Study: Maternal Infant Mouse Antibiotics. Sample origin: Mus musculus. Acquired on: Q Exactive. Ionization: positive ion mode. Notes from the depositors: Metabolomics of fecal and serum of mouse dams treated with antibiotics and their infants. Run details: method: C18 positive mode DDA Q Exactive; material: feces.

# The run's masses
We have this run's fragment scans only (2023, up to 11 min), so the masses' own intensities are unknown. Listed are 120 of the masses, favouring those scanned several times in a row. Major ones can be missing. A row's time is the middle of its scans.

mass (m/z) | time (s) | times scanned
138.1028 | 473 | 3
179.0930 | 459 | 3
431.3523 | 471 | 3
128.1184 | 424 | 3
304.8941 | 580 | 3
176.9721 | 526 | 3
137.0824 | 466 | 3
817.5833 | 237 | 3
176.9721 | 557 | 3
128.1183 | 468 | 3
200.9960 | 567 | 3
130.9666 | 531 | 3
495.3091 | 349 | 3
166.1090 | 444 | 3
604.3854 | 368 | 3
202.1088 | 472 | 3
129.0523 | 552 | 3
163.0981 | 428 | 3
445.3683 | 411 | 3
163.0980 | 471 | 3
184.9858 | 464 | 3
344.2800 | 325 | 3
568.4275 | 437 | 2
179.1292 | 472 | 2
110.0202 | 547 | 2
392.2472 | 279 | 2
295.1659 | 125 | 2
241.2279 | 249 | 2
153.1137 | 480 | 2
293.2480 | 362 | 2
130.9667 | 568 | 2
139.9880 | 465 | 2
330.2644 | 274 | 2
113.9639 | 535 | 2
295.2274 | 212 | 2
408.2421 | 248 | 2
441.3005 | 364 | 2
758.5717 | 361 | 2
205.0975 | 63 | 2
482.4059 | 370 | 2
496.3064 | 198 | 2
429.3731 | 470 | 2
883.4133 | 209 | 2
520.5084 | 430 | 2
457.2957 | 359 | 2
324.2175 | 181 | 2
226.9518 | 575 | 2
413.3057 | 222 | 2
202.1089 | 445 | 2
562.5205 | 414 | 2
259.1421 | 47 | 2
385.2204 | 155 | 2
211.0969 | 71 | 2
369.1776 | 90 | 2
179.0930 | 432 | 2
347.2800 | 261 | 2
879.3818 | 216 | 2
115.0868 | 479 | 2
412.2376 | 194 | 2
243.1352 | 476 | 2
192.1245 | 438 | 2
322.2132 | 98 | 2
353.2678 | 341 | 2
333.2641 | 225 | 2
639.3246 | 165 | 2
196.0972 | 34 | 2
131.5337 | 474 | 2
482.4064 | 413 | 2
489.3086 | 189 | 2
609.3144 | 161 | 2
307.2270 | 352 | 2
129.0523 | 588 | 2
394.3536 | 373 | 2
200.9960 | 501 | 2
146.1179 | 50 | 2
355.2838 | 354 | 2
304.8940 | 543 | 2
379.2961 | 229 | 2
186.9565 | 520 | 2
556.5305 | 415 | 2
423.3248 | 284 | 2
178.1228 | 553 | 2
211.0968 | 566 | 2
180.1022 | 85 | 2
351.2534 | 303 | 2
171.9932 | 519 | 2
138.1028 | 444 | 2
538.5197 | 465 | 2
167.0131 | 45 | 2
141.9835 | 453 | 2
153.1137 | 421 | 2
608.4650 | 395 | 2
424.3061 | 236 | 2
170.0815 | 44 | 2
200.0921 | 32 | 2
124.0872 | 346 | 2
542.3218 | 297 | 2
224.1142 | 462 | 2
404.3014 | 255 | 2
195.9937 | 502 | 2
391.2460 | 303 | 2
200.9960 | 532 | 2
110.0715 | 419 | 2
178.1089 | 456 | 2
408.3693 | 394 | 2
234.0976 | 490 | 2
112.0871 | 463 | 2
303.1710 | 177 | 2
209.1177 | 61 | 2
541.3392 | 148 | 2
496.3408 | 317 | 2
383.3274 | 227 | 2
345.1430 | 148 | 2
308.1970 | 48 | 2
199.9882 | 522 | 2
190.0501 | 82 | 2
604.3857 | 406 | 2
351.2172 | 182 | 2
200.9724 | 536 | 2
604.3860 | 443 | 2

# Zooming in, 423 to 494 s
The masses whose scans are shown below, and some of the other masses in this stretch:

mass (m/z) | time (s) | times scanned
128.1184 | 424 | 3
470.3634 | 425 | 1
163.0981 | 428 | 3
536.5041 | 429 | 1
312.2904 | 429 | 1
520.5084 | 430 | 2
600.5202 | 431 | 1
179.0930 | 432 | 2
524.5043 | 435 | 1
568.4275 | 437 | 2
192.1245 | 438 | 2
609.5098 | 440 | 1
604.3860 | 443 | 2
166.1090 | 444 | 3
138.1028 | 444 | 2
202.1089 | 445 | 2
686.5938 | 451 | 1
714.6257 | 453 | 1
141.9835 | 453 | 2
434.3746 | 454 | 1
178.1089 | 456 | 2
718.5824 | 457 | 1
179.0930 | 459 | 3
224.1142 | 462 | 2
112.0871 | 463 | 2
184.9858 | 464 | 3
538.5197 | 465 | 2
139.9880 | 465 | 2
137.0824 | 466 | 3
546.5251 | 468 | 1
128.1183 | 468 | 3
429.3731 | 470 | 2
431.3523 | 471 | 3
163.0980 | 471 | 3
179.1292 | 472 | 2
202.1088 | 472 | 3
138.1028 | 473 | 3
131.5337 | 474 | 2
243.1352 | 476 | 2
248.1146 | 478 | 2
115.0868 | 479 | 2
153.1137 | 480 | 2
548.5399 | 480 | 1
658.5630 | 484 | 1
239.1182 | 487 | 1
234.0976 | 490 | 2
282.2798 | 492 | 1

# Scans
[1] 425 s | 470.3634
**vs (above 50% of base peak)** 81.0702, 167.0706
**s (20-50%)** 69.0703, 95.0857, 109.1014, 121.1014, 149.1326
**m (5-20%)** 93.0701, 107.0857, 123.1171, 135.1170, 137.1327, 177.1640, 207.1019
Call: Composition C30H48NO3+; not identified further. Likely class: Prenol lipids.
Fragment ions:
  207.1019 C12H15O3+
  177.1640 C13H21+
  167.0706 C9H11O3+
  149.1326 C11H17+
  137.1327 C10H17+
  135.1170 C10H15+
  123.1171 C9H15+
  121.1014 C9H13+
  109.1014 C8H13+
  107.0857 C8H11+
  95.0857 C7H11+
  93.0701 C7H9+
  81.0702 C6H9+
  69.0703 C5H9+

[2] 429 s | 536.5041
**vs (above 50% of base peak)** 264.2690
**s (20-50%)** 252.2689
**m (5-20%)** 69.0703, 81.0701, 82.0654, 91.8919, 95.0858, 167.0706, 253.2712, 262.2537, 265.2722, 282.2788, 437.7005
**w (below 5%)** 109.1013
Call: Lipid: Cer 18:1;O2/16:1 (C34H65NO3, [M+H]+).
Fragment ions:
  282.2788 C18H36NO+
  264.2690 C18H34N+
  262.2537 C18H32N+
  252.2689 C17H34N+
  167.0706 C9H11O3+
  109.1013 C8H13+
  95.0858 C7H11+
  82.0654 C5H8N+
  81.0701 C6H9+
  69.0703 C5H9+

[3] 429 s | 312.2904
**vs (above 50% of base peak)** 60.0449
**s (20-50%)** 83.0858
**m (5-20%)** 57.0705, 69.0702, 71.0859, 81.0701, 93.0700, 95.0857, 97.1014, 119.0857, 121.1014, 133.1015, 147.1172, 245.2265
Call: Composition C19H38NO2+; not identified further.
Fragment ions:
  245.2265 C18H29+
  147.1172 C11H15+
  133.1015 C10H13+
  121.1014 C9H13+
  119.0857 C9H11+
  97.1014 C7H13+
  95.0857 C7H11+
  93.0700 C7H9+
  83.0858 C6H11+
  81.0701 C6H9+
  71.0859 C5H11+
  69.0702 C5H9+
  57.0705 C4H9+

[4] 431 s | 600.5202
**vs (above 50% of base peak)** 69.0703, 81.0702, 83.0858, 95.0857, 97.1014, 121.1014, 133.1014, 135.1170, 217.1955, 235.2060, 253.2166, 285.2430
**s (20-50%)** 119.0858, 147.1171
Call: Likely formula C35H66O6 ([M+NH4]+, ion C35H70NO6+).
Fragment ions:
  285.2430 C17H33O3+
  253.2166 C16H29O2+
  235.2060 C16H27O+
  217.1955 C16H25+
  147.1171 C11H15+
  135.1170 C10H15+
  133.1014 C10H13+
  121.1014 C9H13+
  119.0858 C9H11+
  97.1014 C7H13+
  95.0857 C7H11+
  83.0858 C6H11+
  81.0702 C6H9+
  69.0703 C5H9+

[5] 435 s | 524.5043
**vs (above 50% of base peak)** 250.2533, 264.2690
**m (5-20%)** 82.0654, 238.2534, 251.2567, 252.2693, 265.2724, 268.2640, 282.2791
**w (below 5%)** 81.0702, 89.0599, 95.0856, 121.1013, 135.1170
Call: Level 3: Cer 33:1;O2 | C33H65NO3 | [M+H]+.
Fragment ions:
  282.2791 C18H36NO+
  268.2640 C17H34NO+
  264.2690 C18H34N+
  252.2693 C17H34N+
  250.2533 C17H32N+
  238.2534 C16H32N+
  82.0654 C5H8N+

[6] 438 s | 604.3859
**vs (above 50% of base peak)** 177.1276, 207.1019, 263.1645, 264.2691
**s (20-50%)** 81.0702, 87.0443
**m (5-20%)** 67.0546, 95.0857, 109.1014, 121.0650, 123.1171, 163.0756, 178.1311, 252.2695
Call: Composition C34H54NO8+; not identified further. Likely class: Benzene and substituted derivatives.
Fragment ions:
  264.2691 C18H34N+
  263.1645 C16H23O3+
  252.2695 C17H34N+
  207.1019 C12H15O3+
  177.1276 C12H17O+
  163.0756 C10H11O2+
  123.1171 C9H15+
  121.0650 C8H9O+
  109.1014 C8H13+
  95.0857 C7H11+
  87.0443 C4H7O2+
  81.0702 C6H9+
  67.0546 C5H7+

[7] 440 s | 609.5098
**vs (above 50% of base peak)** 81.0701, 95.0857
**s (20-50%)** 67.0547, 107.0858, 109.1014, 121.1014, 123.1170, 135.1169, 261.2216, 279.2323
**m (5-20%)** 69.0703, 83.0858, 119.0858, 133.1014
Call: Best ion formula, uncertain: C37H69O6+.
Fragment ions:
  279.2323 C18H31O2+
  261.2216 C18H29O+
  135.1169 C10H15+
  133.1014 C10H13+
  123.1170 C9H15+
  121.1014 C9H13+
  119.0858 C9H11+
  109.1014 C8H13+
  107.0858 C8H11+
  95.0857 C7H11+
  83.0858 C6H11+
  81.0701 C6H9+
  69.0703 C5H9+
  67.0547 C5H7+

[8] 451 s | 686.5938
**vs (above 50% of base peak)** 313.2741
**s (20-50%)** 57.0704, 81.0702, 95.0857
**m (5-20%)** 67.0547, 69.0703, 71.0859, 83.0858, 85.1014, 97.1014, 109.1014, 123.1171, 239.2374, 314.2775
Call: Best ion formula, uncertain: C40H80NO7+.
Fragment ions:
  313.2741 C19H37O3+
  239.2374 C16H31O+
  123.1171 C9H15+
  109.1014 C8H13+
  97.1014 C7H13+
  95.0857 C7H11+
  85.1014 C6H13+
  83.0858 C6H11+
  81.0702 C6H9+
  71.0859 C5H11+
  69.0703 C5H9+
  67.0547 C5H7+
  57.0704 C4H9+

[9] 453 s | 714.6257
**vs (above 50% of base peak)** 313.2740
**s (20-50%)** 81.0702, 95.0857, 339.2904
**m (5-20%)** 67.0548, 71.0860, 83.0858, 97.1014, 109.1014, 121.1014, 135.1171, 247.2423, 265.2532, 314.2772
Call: Best ion formula, uncertain: C42H84NO7+.
Fragment ions:
  339.2904 C21H39O3+
  313.2740 C19H37O3+
  265.2532 C18H33O+
  247.2423 C18H31+
  135.1171 C10H15+
  121.1014 C9H13+
  109.1014 C8H13+
  97.1014 C7H13+
  95.0857 C7H11+
  83.0858 C6H11+
  81.0702 C6H9+
  71.0860 C5H11+
  67.0548 C5H7+

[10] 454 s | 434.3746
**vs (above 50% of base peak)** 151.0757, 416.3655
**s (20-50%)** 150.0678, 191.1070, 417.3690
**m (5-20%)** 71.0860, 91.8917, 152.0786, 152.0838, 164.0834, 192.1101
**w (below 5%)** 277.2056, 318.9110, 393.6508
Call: Ion C26H48N3O2+; neutral C26H47N3O2, RDBE 5; structure open.
Fragment ions:
  416.3655 C26H46N3O+ (H2O lost)
  191.1070 C12H15O2+
  151.0757 C9H11O2+
  150.0678 C9H10O2+•
  71.0860 C5H11+

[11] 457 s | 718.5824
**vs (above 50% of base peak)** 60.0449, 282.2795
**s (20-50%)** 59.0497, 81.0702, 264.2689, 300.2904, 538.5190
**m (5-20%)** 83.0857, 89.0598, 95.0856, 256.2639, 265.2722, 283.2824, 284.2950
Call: Likely formula C40H79NO9 ([M+H]+, ion C40H80NO9+).
Fragment ions:
  538.5190 C34H68NO3+
  300.2904 C18H38NO2+
  284.2950 C18H38NO+
  282.2795 C18H36NO+
  264.2689 C18H34N+
  256.2639 C16H34NO+
  95.0856 C7H11+
  83.0857 C6H11+
  81.0702 C6H9+
  60.0449 C2H6NO+
  59.0497 C3H7O+

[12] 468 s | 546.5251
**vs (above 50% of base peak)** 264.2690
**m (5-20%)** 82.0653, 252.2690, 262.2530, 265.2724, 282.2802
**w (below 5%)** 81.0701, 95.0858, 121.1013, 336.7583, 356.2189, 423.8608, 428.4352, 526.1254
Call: ceramide; Cer 18:1;O2/18:1; C36H69NO3; [M+H-H2O]+.
Fragment ions:
  282.2802 C18H36NO+
  264.2690 C18H34N+
  262.2530 C18H32N+
  252.2690 C17H34N+
  121.1013 C9H13+
  82.0653 C5H8N+

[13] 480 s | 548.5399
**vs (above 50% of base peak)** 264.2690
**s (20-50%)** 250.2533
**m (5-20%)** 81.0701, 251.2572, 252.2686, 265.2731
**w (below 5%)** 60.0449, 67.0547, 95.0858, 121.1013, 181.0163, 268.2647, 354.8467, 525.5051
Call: Cer 36:1;O2, C36H71NO3, [M+H-H2O]+; ceramide by its class-specific fragments.
Fragment ions:
  264.2690 C18H34N+
  252.2686 C17H34N+
  250.2533 C17H32N+
  121.1013 C9H13+
  95.0858 C7H11+
  81.0701 C6H9+

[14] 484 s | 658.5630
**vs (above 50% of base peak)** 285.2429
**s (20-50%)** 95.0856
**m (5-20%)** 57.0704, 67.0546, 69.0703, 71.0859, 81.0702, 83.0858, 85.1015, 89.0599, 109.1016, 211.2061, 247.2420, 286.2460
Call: Best ion formula, uncertain: C38H76NO7+. Likely class: Glycerolipids.
Fragment ions:
  285.2429 C17H33O3+
  247.2420 C18H31+
  211.2061 C14H27O+
  109.1016 C8H13+
  95.0856 C7H11+
  85.1015 C6H13+
  83.0858 C6H11+
  81.0702 C6H9+
  71.0859 C5H11+
  69.0703 C5H9+
  67.0546 C5H7+
  57.0704 C4H9+

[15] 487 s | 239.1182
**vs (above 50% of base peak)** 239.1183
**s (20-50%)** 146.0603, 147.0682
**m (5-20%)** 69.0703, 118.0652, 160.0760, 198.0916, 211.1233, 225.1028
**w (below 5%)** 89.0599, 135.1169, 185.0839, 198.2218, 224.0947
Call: Best ion formula, uncertain: C15H15N2O+.
Fragment ions:
  239.1183 C15H15N2O+ precursor
  225.1028 C14H13N2O+ (CH2 lost)
  224.0947 C14H12N2O+•
  211.1233 C14H15N2+ (CO lost)
  198.0916 C13H12NO+ (C2H3N lost)
  185.0839 C12H11NO+•
  160.0760 C10H10NO+ (C5H5N lost)
  147.0682 C9H9NO+•
  146.0603 C9H8NO+ (C6H7N lost)
  118.0652 C8H8N+
  69.0703 C5H9+

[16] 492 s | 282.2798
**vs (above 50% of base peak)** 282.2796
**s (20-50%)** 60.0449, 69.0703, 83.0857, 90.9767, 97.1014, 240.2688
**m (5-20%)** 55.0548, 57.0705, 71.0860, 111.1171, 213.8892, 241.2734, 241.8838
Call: Composition C18H36NO+; not identified further.
Candidates, with the chance of each:
  CCCCCCC=CCCCCCCCCNC(C)=O as [M+H]+ (in silico) (9%)
  N-[(2S,3R)-3-hydroxyhexadecan-2-yl]acetamide, CCCCCCCCCCCCCC(O)C(C)NC(C)=O as [M+H-H2O]+ (3%)
  other (88%)
Fragment ions:
  282.2796 C18H36NO+ precursor
  240.2688 C16H34N+ (C2H2O lost)
  111.1171 C8H15+
  97.1014 C7H13+
  83.0857 C6H11+
  71.0860 C5H11+
  69.0703 C5H9+
  60.0449 C2H6NO+
  57.0705 C4H9+
  55.0548 C4H7+

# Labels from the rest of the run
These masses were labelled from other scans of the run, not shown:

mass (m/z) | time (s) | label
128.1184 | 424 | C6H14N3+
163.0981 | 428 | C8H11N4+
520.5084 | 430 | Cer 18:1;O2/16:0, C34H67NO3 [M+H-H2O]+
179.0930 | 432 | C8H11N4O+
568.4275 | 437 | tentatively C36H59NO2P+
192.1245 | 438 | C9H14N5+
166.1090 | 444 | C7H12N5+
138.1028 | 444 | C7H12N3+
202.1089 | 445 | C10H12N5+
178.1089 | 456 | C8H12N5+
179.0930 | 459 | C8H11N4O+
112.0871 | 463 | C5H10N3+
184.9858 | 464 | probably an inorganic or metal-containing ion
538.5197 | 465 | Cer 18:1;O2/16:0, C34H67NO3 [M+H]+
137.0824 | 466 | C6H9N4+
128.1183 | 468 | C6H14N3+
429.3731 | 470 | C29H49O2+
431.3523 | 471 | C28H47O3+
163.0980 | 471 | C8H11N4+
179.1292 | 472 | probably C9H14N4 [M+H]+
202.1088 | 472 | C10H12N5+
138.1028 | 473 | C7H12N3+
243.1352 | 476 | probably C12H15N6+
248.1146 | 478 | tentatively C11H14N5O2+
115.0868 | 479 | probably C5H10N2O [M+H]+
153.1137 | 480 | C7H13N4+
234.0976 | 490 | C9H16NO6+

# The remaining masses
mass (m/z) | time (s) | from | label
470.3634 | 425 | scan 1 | C30H48NO3+
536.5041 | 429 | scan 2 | Cer 18:1;O2/16:1, C34H65NO3 [M+H]+
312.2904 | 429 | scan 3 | C19H38NO2+
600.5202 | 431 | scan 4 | probably C35H66O6 [M+NH4]+
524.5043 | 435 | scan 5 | Cer 33:1;O2, C33H65NO3 [M+H]+
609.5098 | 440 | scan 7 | tentatively C37H69O6+
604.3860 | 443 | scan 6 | C34H54NO8+
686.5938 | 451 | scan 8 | tentatively C40H80NO7+
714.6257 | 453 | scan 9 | tentatively C42H84NO7+
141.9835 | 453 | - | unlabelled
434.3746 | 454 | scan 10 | C26H48N3O2+
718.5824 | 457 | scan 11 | probably C40H79NO9 [M+H]+
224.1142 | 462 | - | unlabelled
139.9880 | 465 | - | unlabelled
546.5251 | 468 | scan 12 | Cer 18:1;O2/18:1, C36H69NO3 [M+H-H2O]+
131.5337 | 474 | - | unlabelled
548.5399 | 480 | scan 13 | Cer 36:1;O2, C36H71NO3 [M+H-H2O]+
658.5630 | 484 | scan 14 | tentatively C38H76NO7+
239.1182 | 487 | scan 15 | tentatively C15H15N2O+
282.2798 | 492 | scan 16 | C18H36NO+